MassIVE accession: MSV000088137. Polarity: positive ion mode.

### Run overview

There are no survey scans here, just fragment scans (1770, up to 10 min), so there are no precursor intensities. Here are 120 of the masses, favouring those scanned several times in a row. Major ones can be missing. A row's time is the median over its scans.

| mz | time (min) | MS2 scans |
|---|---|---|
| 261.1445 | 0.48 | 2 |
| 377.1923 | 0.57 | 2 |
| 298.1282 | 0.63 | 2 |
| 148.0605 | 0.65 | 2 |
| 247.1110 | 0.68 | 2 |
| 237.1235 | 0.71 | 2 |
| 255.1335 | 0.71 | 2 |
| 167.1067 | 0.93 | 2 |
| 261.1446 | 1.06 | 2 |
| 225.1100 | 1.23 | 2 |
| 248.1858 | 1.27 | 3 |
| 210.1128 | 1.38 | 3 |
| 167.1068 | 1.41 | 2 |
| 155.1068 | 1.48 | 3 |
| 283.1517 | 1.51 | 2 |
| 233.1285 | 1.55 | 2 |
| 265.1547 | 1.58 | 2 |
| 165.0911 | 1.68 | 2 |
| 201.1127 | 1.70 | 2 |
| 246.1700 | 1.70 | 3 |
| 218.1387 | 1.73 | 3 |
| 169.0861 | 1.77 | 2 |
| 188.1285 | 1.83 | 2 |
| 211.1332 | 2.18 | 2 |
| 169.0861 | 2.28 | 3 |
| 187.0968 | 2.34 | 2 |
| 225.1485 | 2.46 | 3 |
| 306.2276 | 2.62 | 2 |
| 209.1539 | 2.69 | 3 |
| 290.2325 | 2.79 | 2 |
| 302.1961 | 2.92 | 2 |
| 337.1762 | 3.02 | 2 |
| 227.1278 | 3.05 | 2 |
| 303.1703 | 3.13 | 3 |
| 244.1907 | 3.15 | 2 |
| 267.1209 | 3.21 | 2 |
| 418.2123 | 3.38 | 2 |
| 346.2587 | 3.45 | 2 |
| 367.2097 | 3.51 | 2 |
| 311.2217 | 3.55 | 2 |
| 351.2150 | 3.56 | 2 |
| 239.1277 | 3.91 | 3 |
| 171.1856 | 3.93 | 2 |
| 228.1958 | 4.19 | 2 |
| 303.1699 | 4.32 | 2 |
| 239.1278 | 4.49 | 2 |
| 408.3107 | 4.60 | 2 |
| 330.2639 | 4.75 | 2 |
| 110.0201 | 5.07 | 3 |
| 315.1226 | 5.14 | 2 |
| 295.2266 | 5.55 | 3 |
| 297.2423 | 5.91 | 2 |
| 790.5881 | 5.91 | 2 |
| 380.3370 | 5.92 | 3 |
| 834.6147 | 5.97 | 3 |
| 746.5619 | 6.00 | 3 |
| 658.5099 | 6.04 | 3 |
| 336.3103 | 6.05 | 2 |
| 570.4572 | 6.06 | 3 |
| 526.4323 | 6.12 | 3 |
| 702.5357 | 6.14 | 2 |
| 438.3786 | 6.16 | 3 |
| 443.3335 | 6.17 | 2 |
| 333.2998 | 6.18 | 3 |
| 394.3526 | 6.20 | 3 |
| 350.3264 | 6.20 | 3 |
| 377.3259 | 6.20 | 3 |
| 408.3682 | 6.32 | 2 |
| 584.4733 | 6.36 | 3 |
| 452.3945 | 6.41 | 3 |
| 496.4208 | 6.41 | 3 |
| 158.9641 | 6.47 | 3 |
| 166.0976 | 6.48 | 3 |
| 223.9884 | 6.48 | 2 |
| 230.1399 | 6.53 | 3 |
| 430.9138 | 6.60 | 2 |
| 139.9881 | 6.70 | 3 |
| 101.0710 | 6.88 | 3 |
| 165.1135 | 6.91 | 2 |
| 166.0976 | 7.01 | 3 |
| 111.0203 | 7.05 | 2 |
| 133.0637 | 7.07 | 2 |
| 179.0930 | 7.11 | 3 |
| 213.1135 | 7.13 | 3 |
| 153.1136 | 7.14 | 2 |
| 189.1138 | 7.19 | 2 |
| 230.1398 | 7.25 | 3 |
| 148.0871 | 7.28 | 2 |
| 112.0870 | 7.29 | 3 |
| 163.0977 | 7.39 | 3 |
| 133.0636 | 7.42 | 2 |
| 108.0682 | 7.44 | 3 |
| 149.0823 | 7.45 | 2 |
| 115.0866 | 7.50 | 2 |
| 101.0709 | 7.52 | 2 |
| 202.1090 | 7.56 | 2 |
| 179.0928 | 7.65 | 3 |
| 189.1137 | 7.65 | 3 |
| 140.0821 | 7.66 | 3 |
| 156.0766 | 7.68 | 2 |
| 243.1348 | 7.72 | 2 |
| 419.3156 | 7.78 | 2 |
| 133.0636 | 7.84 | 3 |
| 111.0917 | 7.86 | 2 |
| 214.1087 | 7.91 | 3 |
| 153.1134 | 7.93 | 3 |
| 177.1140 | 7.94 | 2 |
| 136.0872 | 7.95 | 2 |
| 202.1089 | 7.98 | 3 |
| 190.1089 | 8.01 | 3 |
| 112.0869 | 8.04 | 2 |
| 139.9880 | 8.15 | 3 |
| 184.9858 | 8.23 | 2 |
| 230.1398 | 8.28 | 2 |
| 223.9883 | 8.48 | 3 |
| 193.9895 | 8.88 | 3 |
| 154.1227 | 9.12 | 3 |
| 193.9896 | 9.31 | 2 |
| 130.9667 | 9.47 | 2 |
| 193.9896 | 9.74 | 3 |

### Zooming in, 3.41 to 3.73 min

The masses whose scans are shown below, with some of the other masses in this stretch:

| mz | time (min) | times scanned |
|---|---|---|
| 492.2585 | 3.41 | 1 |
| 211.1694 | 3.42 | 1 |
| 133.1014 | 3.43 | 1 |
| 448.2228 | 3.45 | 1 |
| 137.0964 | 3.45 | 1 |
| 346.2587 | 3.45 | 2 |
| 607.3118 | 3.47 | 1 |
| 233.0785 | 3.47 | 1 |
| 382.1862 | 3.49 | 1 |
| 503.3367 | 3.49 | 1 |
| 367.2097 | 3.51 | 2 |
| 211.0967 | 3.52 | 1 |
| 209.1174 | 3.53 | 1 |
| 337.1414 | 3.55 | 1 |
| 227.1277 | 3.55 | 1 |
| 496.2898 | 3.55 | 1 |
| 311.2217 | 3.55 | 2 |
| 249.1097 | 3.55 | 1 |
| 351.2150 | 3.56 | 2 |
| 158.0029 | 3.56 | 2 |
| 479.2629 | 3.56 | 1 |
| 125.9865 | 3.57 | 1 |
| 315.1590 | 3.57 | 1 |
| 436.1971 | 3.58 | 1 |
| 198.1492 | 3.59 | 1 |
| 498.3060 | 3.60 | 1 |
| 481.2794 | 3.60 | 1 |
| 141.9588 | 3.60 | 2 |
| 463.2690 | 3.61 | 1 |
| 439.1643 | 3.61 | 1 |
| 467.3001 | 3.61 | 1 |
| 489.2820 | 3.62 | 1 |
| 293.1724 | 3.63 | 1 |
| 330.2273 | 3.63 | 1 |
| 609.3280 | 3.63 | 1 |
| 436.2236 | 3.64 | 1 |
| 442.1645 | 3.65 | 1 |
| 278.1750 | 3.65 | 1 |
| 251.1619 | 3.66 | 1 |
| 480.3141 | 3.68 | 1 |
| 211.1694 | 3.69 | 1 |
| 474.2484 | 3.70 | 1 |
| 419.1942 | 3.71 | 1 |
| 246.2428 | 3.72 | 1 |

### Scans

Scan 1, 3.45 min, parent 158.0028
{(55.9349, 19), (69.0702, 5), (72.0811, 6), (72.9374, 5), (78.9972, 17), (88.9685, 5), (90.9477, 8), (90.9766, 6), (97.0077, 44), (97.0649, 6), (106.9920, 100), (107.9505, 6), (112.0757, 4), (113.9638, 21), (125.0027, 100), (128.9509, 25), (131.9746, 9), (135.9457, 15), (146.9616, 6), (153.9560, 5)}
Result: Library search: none. No formula scored well.

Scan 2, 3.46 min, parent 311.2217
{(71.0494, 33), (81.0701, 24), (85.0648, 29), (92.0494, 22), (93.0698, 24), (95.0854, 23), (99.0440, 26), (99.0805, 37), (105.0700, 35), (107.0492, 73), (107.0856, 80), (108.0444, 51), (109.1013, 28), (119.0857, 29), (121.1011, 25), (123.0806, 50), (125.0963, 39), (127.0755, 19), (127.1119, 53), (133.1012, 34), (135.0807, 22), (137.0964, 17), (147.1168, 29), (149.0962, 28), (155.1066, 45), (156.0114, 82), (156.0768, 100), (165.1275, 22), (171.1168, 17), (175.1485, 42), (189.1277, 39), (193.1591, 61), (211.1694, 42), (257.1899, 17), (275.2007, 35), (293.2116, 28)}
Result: Ion formula C18H31O4+; adduct and structure open. Confidence 0.99.
Peak assignments: 71.0494 = C4H7O+ | 81.0701 = C6H9+ | 85.0648 = C5H9O+ | 93.0698 = C7H9+ | 95.0854 = C7H11+ | 99.0440 = C5H7O2+ | 99.0805 = C6H11O+ | 105.0700 = C8H9+ | 107.0492 = C7H7O+ | 107.0856 = C8H11+ | 109.1013 = C8H13+ | 119.0857 = C9H11+ | 121.1011 = C9H13+ | 123.0806 = C8H11O+ | 125.0963 = C8H13O+ | 127.0755 = C7H11O2+ | 127.1119 = C8H15O+ | 133.1012 = C10H13+ | 135.0807 = C9H11O+ | 137.0964 = C9H13O+ | 147.1168 = C11H15+ | 149.0962 = C10H13O+ | 155.1066 = C9H15O2+ | 165.1275 = C11H17O+ | 171.1168 = C13H15+ | 175.1485 = C13H19+ | 193.1591 = C13H21O+ | 211.1694 = C13H23O2+ | 257.1899 = C18H25O+ | 275.2007 = C18H27O2+ | 293.2116 = C18H29O3+

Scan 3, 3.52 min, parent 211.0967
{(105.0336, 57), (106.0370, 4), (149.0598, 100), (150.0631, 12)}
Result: Ion C11H15O4+, likely [M+H]+ of C11H14O4; structure open. Confidence 0.98. Class: Benzene and substituted derivatives.
Possible structures for C11H14O4 [M+H]+ (probability): 2-(2-Hydroxyethoxy)ethyl benzoate, O=C(OCCOCCO)c1ccccc1: 0.53 | not listed: 0.47
Peak assignments: 105.0336 = C7H5O+ | 149.0598 = C9H9O2+

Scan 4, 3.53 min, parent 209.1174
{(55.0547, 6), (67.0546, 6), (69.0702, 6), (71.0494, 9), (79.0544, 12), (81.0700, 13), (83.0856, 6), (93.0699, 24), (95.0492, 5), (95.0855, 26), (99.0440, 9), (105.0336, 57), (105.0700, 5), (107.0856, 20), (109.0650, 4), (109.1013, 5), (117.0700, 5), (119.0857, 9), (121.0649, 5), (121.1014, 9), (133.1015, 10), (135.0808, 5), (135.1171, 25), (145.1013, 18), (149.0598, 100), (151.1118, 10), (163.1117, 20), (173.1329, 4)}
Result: Ion C12H17O3+, likely [M+H]+ of C12H16O3; structure open. Confidence 0.98.
Peak assignments: 55.0547 = C4H7+ | 67.0546 = C5H7+ | 69.0702 = C5H9+ | 71.0494 = C4H7O+ | 79.0544 = C6H7+ | 81.0700 = C6H9+ | 83.0856 = C6H11+ | 93.0699 = C7H9+ | 95.0492 = C6H7O+ | 95.0855 = C7H11+ | 99.0440 = C5H7O2+ | 105.0336 = C7H5O+ | 105.0700 = C8H9+ | 107.0856 = C8H11+ | 109.0650 = C7H9O+ | 109.1013 = C8H13+ | 117.0700 = C9H9+ | 119.0857 = C9H11+ | 121.0649 = C8H9O+ | 121.1014 = C9H13+ | 133.1015 = C10H13+ | 135.0808 = C9H11O+ | 135.1171 = C10H15+ | 145.1013 = C11H13+ | 149.0598 = C9H9O2+ | 151.1118 = C10H15O+ | 163.1117 = C11H15O+

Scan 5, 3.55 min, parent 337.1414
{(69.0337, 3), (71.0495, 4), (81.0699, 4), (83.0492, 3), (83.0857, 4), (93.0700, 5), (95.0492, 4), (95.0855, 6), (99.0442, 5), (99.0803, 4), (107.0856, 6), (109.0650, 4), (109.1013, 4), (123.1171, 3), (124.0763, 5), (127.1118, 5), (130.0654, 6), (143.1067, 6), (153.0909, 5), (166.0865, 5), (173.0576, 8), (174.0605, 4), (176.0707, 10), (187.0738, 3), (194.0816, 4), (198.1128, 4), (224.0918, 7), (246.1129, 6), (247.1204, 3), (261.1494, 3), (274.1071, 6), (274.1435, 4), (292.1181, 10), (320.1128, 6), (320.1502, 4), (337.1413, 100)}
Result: Tentative composition C19H22NaO4+. This scan alone may not settle the call. Confidence 0.69.
Peak assignments: 69.0337 = C4H5O+ | 71.0495 = C4H7O+ | 81.0699 = C6H9+ | 83.0492 = C5H7O+ | 83.0857 = C6H11+ | 93.0700 = C7H9+ | 95.0492 = C6H7O+ | 95.0855 = C7H11+ | 99.0442 = C5H7O2+ | 99.0803 = C6H11O+ | 107.0856 = C8H11+ | 109.0650 = C7H9O+ | 109.1013 = C8H13+ | 123.1171 = C9H15+ | 127.1118 = C8H15O+ | 143.1067 = C8H15O2+ | 153.0909 = C9H13O2+ | 173.0576 = C9H10NaO2+ | 187.0738 = C10H12NaO2+ | 261.1494 = C16H21O3+ | 337.1413 = C19H22NaO4+ (precursor)

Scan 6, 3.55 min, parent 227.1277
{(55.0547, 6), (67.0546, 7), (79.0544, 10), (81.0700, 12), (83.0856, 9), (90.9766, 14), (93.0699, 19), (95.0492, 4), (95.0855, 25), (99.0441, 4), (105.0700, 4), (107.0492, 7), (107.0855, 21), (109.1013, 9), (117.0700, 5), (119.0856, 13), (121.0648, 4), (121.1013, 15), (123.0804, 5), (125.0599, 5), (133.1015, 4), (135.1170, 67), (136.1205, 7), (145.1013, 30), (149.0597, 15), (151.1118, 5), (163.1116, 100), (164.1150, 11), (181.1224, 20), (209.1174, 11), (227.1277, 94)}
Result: Ion C12H19O4+, likely [M+H]+ of C12H18O4; structure open. Confidence 0.91.
Peak assignments: 55.0547 = C4H7+ | 67.0546 = C5H7+ | 79.0544 = C6H7+ | 81.0700 = C6H9+ | 83.0856 = C6H11+ | 93.0699 = C7H9+ | 95.0492 = C6H7O+ | 95.0855 = C7H11+ | 99.0441 = C5H7O2+ | 105.0700 = C8H9+ | 107.0492 = C7H7O+ | 107.0855 = C8H11+ | 109.1013 = C8H13+ | 117.0700 = C9H9+ | 119.0856 = C9H11+ | 121.0648 = C8H9O+ | 121.1013 = C9H13+ | 123.0804 = C8H11O+ | 125.0599 = C7H9O2+ | 133.1015 = C10H13+ | 135.1170 = C10H15+ | 145.1013 = C11H13+ | 149.0597 = C9H9O2+ | 151.1118 = C10H15O+ | 163.1116 = C11H15O+ | 181.1224 = C11H17O2+ | 209.1174 = C12H17O3+ | 227.1277 = C12H19O4+ (precursor)

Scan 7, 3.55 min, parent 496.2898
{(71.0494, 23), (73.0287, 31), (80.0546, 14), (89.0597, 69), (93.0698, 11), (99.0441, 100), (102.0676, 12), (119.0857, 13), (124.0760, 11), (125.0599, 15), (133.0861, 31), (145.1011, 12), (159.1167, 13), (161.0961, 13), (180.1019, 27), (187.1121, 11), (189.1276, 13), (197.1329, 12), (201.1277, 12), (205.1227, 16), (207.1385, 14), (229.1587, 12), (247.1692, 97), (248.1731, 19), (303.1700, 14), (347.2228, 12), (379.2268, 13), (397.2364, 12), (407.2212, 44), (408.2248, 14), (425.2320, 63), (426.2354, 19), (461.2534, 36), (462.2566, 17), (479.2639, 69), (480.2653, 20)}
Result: Ion formula C26H42NO8+; adduct and structure open. Confidence 0.99.
Peak assignments: 71.0494 = C4H7O+ | 73.0287 = C3H5O2+ | 89.0597 = C4H9O2+ | 93.0698 = C7H9+ | 99.0441 = C5H7O2+ | 119.0857 = C9H11+ | 125.0599 = C7H9O2+ | 133.0861 = C6H13O3+ | 145.1011 = C11H13+ | 159.1167 = C12H15+ | 161.0961 = C11H13O+ | 180.1019 = C10H14NO2+ | 187.1121 = C13H15O+ | 189.1276 = C13H17O+ | 197.1329 = C15H17+ | 201.1277 = C14H17O+ | 205.1227 = C13H17O2+ | 207.1385 = C13H19O2+ | 229.1587 = C16H21O+ | 247.1692 = C16H23O2+ | 347.2228 = C21H31O4+ | 379.2268 = C25H31O3+ | 397.2364 = C25H33O4+ | 407.2212 = C26H31O4+ | 425.2320 = C26H33O5+ | 461.2534 = C26H37O7+ | 479.2639 = C26H39O8+

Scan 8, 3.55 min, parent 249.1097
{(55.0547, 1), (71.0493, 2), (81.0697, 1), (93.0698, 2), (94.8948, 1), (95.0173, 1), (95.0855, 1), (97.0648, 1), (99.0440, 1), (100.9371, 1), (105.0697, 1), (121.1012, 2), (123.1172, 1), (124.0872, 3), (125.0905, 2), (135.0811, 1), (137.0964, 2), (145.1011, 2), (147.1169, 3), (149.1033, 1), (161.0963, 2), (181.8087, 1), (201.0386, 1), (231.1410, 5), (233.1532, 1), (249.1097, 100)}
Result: Appears at about the same time as scan 6, and the two masses fit one molecule, C12H18O4, as [M+H]+ there and [M+Na]+ here. That would make the ion C12H18NaO4+.
Peak assignments: 55.0547 = C4H7+ | 71.0493 = C4H7O+ | 81.0697 = C6H9+ | 93.0698 = C7H9+ | 95.0855 = C7H11+ | 97.0648 = C6H9O+ | 99.0440 = C5H7O2+ | 105.0697 = C8H9+ | 121.1012 = C9H13+ | 123.1172 = C9H15+ | 135.0811 = C9H11O+ | 137.0964 = C9H13O+ | 145.1011 = C11H13+ | 147.1169 = C11H15+ | 161.0963 = C11H13O+ | 249.1097 = C12H18NaO4+ (precursor)

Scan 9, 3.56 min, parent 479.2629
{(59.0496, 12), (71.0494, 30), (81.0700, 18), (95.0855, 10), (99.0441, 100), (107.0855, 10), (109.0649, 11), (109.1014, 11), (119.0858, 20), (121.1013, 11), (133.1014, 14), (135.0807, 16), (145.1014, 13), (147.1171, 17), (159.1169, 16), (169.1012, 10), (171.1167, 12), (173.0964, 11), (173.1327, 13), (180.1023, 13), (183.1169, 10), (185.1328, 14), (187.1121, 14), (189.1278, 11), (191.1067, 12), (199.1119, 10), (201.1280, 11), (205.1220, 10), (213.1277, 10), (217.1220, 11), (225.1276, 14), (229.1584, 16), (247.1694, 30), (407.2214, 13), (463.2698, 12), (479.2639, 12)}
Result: Ion formula C26H39O8+; adduct and structure open. This ion alone may not settle the call. Confidence 0.91.
Peak assignments: 59.0496 = C3H7O+ | 71.0494 = C4H7O+ | 81.0700 = C6H9+ | 95.0855 = C7H11+ | 99.0441 = C5H7O2+ | 107.0855 = C8H11+ | 109.0649 = C7H9O+ | 109.1014 = C8H13+ | 119.0858 = C9H11+ | 121.1013 = C9H13+ | 133.1014 = C10H13+ | 135.0807 = C9H11O+ | 145.1014 = C11H13+ | 147.1171 = C11H15+ | 159.1169 = C12H15+ | 169.1012 = C13H13+ | 171.1167 = C13H15+ | 173.0964 = C12H13O+ | 173.1327 = C13H17+ | 183.1169 = C14H15+ | 185.1328 = C14H17+ | 187.1121 = C13H15O+ | 189.1278 = C13H17O+ | 191.1067 = C12H15O2+ | 199.1119 = C14H15O+ | 201.1280 = C14H17O+ | 205.1220 = C13H17O2+ | 213.1277 = C15H17O+ | 217.1220 = C14H17O2+ | 225.1276 = C16H17O+ | 229.1584 = C16H21O+ | 247.1694 = C16H23O2+ | 407.2214 = C26H31O4+ | 479.2639 = C26H39O8+ (precursor)

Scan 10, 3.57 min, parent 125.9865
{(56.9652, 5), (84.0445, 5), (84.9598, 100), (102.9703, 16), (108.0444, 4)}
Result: Likely calcium adduct ion: CaC3H4NO2+. Confidence 0.65.

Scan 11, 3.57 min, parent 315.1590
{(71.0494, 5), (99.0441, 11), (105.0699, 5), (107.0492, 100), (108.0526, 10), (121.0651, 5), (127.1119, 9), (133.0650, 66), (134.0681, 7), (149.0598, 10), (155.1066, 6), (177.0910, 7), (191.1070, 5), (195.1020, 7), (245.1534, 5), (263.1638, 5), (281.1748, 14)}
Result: Level 3: C19H22O4 | [M+H]+ | Platyphyllonol or isomer | O=C(CCc1ccc(O)cc1)CC(O)CCc1ccc(O)cc1. Compound class: Phenylpropanoids and polyketides > Diarylheptanoids.
Peak assignments: 105.0699 = C8H9+ | 107.0492 = C7H7O+ | 121.0651 = C8H9O+ | 133.0650 = C9H9O+ | 149.0598 = C9H9O2+ | 191.1070 = C12H15O2+

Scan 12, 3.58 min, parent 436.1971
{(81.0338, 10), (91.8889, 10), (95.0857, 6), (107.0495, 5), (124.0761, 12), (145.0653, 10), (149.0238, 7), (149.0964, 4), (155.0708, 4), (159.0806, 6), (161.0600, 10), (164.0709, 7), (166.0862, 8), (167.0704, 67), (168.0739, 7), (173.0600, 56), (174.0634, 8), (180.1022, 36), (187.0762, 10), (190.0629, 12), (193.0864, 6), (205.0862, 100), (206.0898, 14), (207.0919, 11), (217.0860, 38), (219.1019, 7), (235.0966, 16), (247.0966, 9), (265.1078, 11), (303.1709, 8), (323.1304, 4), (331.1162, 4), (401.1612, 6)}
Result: Ion formula C22H30NO8+; adduct and structure open. Confidence 1.00.
Peak assignments: 81.0338 = C5H5O+ | 95.0857 = C7H11+ | 107.0495 = C7H7O+ | 145.0653 = C10H9O+ | 149.0238 = C8H5O3+ | 149.0964 = C10H13O+ | 155.0708 = C8H11O3+ | 159.0806 = C11H11O+ | 161.0600 = C10H9O2+ | 164.0709 = C9H10NO2+ | 166.0862 = C9H12NO2+ | 167.0704 = C9H11O3+ | 173.0600 = C11H9O2+ | 180.1022 = C10H14NO2+ | 187.0762 = C12H11O2+ | 190.0629 = C11H10O3+• | 193.0864 = C11H13O3+ | 205.0862 = C12H13O3+ | 217.0860 = C13H13O3+ | 219.1019 = C13H15O3+ | 235.0966 = C13H15O4+ | 247.0966 = C14H15O4+ | 265.1078 = C14H17O5+ | 401.1612 = C22H25O7+

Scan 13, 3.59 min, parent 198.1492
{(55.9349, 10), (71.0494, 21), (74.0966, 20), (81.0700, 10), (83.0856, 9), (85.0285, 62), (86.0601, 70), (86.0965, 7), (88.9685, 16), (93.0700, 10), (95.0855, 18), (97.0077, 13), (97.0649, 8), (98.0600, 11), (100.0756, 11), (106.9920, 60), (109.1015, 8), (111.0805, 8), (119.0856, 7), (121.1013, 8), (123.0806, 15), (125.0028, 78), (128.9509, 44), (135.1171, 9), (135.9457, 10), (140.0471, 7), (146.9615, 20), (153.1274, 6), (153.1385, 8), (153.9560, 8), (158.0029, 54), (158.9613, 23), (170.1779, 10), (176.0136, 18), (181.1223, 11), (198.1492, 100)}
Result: Ion formula C11H20NO2+; adduct and structure open. This scan alone may not settle the call.

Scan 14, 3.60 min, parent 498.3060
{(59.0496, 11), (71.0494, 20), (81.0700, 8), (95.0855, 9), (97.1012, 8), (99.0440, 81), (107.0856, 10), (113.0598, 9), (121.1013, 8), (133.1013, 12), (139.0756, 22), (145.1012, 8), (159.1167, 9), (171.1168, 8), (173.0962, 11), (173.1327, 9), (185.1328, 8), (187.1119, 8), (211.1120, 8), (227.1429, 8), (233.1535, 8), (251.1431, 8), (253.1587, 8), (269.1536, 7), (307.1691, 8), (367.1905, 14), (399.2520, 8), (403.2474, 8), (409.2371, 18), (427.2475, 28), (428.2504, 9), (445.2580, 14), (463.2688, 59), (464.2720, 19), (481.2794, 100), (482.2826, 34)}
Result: Ion C26H44NO8+, likely [M+NH4]+ of C26H40O8; structure open. Confidence 0.87.
Peak assignments: 59.0496 = C3H7O+ | 71.0494 = C4H7O+ | 81.0700 = C6H9+ | 95.0855 = C7H11+ | 97.1012 = C7H13+ | 99.0440 = C5H7O2+ | 107.0856 = C8H11+ | 113.0598 = C6H9O2+ | 121.1013 = C9H13+ | 133.1013 = C10H13+ | 139.0756 = C8H11O2+ | 145.1012 = C11H13+ | 159.1167 = C12H15+ | 171.1168 = C13H15+ | 173.0962 = C12H13O+ | 173.1327 = C13H17+ | 185.1328 = C14H17+ | 187.1119 = C13H15O+ | 211.1120 = C15H15O+ | 227.1429 = C16H19O+ | 233.1535 = C15H21O2+ | 251.1431 = C18H19O+ | 253.1587 = C18H21O+ | 269.1536 = C18H21O2+ | 367.1905 = C23H27O4+ | 399.2520 = C25H35O4+ | 403.2474 = C24H35O5+ | 409.2371 = C26H33O4+ | 427.2475 = C26H35O5+ | 445.2580 = C26H37O6+ | 463.2688 = C26H39O7+ | 481.2794 = C26H41O8+

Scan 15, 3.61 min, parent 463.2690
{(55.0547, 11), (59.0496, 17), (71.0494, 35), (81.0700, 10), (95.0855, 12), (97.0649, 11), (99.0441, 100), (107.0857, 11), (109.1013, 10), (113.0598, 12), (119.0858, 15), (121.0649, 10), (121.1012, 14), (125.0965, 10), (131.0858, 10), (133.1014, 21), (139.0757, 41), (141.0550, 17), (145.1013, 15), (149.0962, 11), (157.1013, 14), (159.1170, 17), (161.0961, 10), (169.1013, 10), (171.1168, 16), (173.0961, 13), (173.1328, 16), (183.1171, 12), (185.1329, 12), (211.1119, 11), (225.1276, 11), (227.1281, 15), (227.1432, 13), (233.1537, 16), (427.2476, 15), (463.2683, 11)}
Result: Elutes with scan 14, and the two masses fit one molecule, C26H40O8, as [M+NH4]+ there and [M+H-H2O]+ here. The ion is then C26H39O7+.
Peak assignments: 55.0547 = C4H7+ | 59.0496 = C3H7O+ | 71.0494 = C4H7O+ | 81.0700 = C6H9+ | 95.0855 = C7H11+ | 97.0649 = C6H9O+ | 99.0441 = C5H7O2+ | 107.0857 = C8H11+ | 109.1013 = C8H13+ | 113.0598 = C6H9O2+ | 119.0858 = C9H11+ | 121.0649 = C8H9O+ | 121.1012 = C9H13+ | 125.0965 = C8H13O+ | 131.0858 = C10H11+ | 133.1014 = C10H13+ | 139.0757 = C8H11O2+ | 141.0550 = C7H9O3+ | 145.1013 = C11H13+ | 149.0962 = C10H13O+ | 157.1013 = C12H13+ | 159.1170 = C12H15+ | 161.0961 = C11H13O+ | 169.1013 = C13H13+ | 171.1168 = C13H15+ | 173.0961 = C12H13O+ | 173.1328 = C13H17+ | 183.1171 = C14H15+ | 185.1329 = C14H17+ | 211.1119 = C15H15O+ | 225.1276 = C16H17O+ | 227.1281 = C12H19O4+ | 227.1432 = C16H19O+ | 233.1537 = C15H21O2+ | 427.2476 = C26H35O5+ | 463.2683 = C26H39O7+ (precursor)

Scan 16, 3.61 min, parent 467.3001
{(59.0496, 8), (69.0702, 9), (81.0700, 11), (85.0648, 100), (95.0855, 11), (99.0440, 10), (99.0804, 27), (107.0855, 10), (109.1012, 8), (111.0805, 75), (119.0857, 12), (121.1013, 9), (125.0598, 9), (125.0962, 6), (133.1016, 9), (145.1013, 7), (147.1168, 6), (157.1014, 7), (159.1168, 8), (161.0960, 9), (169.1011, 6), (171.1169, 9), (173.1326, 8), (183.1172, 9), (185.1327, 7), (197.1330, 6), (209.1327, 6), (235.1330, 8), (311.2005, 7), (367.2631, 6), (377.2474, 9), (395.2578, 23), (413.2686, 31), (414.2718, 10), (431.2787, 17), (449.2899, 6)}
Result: Ion formula C26H43O7+; adduct and structure open. Confidence 0.96.
Peak assignments: 59.0496 = C3H7O+ | 69.0702 = C5H9+ | 81.0700 = C6H9+ | 85.0648 = C5H9O+ | 95.0855 = C7H11+ | 99.0440 = C5H7O2+ | 99.0804 = C6H11O+ | 107.0855 = C8H11+ | 109.1012 = C8H13+ | 111.0805 = C7H11O+ | 119.0857 = C9H11+ | 121.1013 = C9H13+ | 125.0598 = C7H9O2+ | 125.0962 = C8H13O+ | 133.1016 = C10H13+ | 145.1013 = C11H13+ | 147.1168 = C11H15+ | 157.1014 = C12H13+ | 159.1168 = C12H15+ | 161.0960 = C11H13O+ | 169.1011 = C13H13+ | 171.1169 = C13H15+ | 173.1326 = C13H17+ | 183.1172 = C14H15+ | 185.1327 = C14H17+ | 197.1330 = C15H17+ | 209.1327 = C16H17+ | 235.1330 = C14H19O3+ | 367.2631 = C25H35O2+ | 377.2474 = C26H33O2+ | 395.2578 = C26H35O3+ | 413.2686 = C26H37O4+ | 431.2787 = C26H39O5+ | 449.2899 = C26H41O6+

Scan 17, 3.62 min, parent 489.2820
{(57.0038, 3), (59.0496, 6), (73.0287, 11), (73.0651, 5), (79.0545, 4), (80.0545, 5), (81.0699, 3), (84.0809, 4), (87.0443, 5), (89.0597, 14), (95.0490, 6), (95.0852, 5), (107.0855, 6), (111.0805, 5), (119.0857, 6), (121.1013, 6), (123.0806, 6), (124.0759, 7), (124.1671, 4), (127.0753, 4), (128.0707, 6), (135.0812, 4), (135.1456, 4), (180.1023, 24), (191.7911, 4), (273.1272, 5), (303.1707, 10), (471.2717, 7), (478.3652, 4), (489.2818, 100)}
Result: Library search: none. Tentative formulas, best first: C23H41N2O9+ 0.09. Mass differences fit H2O to 471.2717. Low-mass fragments fit 135.0812 C9H11O+, 128.0707 C6H10NO2+, 127.0753 C7H11O2+, 124.0759 C7H10NO+, 123.0806 C8H11O+, 121.1013 C9H13+, 119.0857 C9H11+, 111.0805 C7H11O+, 107.0855 C8H11+, 95.0852 C7H11+, 95.0490 C6H7O+, 89.0597 C4H9O2+, 87.0443 C4H7O2+, 84.0809 C5H10N+, 81.0699 C6H9+, 79.0545 C6H7+, 73.0651 C4H9O+, 73.0287 C3H5O2+, 59.0496 C3H7O+. Commonly read as 89.0597 (polyethylene glycol unit), 84.0809 (lysine or pipecolate immonium), though other structures fit.

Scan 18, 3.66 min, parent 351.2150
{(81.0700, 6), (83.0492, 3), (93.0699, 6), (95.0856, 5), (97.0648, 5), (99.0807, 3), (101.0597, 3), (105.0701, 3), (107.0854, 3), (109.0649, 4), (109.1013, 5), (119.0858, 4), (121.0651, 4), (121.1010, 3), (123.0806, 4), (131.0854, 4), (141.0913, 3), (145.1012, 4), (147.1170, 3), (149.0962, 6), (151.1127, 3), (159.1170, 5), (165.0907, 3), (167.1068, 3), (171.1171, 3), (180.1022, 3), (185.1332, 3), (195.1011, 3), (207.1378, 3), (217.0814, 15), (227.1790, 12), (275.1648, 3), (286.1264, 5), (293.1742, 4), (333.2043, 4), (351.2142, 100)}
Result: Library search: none. No formula scored well. Mass differences fit H2O to 333.2043. Low-mass fragments fit 171.1171 C13H15+, 159.1170 C12H15+, 149.0962 C10H13O+, 147.1170 C11H15+, 145.1012 C11H13+, 141.0913 C8H13O2+, 131.0854 C10H11+, 123.0806 C8H11O+, 121.1010 C9H13+, 121.0651 C8H9O+, 119.0858 C9H11+, 109.1013 C8H13+, 109.0649 C7H9O+, 107.0854 C8H11+, 105.0701 C8H9+, 101.0597 C5H9O2+, 99.0807 C6H11O+, 97.0648 C6H9O+, 95.0856 C7H11+, 93.0699 C7H9+, 83.0492 C5H7O+, 81.0700 C6H9+.

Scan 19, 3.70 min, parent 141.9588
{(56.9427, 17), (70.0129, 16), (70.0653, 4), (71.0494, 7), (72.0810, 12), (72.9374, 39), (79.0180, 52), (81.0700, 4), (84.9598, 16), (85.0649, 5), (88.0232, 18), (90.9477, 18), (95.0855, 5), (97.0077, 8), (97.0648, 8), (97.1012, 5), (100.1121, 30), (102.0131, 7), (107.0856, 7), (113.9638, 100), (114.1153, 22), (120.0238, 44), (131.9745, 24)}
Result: Likely iron adduct ion: FeC3H4NO2+. Confidence 0.97.

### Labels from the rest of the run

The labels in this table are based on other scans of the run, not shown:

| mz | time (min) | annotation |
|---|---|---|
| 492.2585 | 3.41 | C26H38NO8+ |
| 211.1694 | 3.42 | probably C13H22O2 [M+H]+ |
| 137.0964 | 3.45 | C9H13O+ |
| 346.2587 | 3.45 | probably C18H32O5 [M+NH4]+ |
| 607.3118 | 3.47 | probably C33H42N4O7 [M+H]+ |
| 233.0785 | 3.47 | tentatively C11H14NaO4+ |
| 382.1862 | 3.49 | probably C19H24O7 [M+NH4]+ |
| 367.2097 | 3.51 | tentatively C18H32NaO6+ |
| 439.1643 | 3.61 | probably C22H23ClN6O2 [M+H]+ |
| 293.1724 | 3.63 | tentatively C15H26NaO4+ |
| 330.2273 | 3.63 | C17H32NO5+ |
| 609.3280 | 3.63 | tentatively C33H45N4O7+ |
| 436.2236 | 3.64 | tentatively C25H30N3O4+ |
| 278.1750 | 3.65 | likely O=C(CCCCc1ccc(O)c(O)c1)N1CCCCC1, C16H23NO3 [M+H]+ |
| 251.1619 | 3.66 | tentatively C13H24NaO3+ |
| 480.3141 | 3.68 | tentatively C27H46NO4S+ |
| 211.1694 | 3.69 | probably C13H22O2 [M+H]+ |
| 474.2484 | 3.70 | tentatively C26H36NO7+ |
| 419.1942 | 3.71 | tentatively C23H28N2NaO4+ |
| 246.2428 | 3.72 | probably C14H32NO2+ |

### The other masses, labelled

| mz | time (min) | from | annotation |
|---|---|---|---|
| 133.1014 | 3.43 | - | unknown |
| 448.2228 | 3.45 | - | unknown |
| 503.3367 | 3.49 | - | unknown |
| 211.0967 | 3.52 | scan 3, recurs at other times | probably C11H14O4 [M+H]+ (perhaps background, or a peak's tail) |
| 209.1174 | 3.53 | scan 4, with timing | probably [M+H-H2O]+ of the molecule that gives 227.1277 (C12H18O4) |
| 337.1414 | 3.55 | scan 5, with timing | probably [M+Na]+ of the molecule that gives 315.1590 (tentatively Platyphyllonol or an isomer) |
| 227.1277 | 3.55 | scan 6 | probably C12H18O4 [M+H]+ |
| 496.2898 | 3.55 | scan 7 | C26H42NO8+ |
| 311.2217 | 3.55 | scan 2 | C18H31O4+ |
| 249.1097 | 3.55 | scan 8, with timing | probably [M+Na]+ of the molecule that gives 227.1277 (C12H18O4) |
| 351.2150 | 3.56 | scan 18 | unknown |
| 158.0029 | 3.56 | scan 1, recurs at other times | unknown (perhaps background, or a peak's tail) |
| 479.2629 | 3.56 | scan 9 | probably C26H39O8+ |
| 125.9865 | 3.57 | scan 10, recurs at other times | probably a calcium adduct ion (perhaps background, or a peak's tail) |
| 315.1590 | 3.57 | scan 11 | tentatively Platyphyllonol or an isomer, C19H22O4 [M+H]+ |
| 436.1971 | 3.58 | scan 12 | C22H30NO8+ |
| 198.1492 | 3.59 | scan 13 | probably C11H20NO2+ |
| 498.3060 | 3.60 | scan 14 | probably C26H40O8 [M+NH4]+ |
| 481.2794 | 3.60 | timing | probably [M+H]+ of the molecule that gives 498.3060 (C26H40O8) |
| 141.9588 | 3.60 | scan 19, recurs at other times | probably an iron adduct ion (perhaps background, or a peak's tail) |
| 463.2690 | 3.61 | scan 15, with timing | probably [M+H-H2O]+ of the molecule that gives 498.3060 (C26H40O8) |
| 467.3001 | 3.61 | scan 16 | C26H43O7+ |
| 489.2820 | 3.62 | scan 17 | unknown |
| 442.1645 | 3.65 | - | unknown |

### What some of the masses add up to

- At 3.55 min, 3 masses probably come from one molecule, C12H18O4: 227.1277 [M+H]+, 249.1097 [M+Na]+ and 209.1174 [M+H-H2O]+.
- At 3.57 min, 2 masses probably come from one molecule, tentatively Platyphyllonol or an isomer (C19H22O4): 315.1590 [M+H]+ and 337.1414 [M+Na]+.
- At 3.60 min, 3 masses probably come from one molecule, C26H40O8: 498.3060 [M+NH4]+, 481.2794 [M+H]+ and 463.2690 [M+H-H2O]+.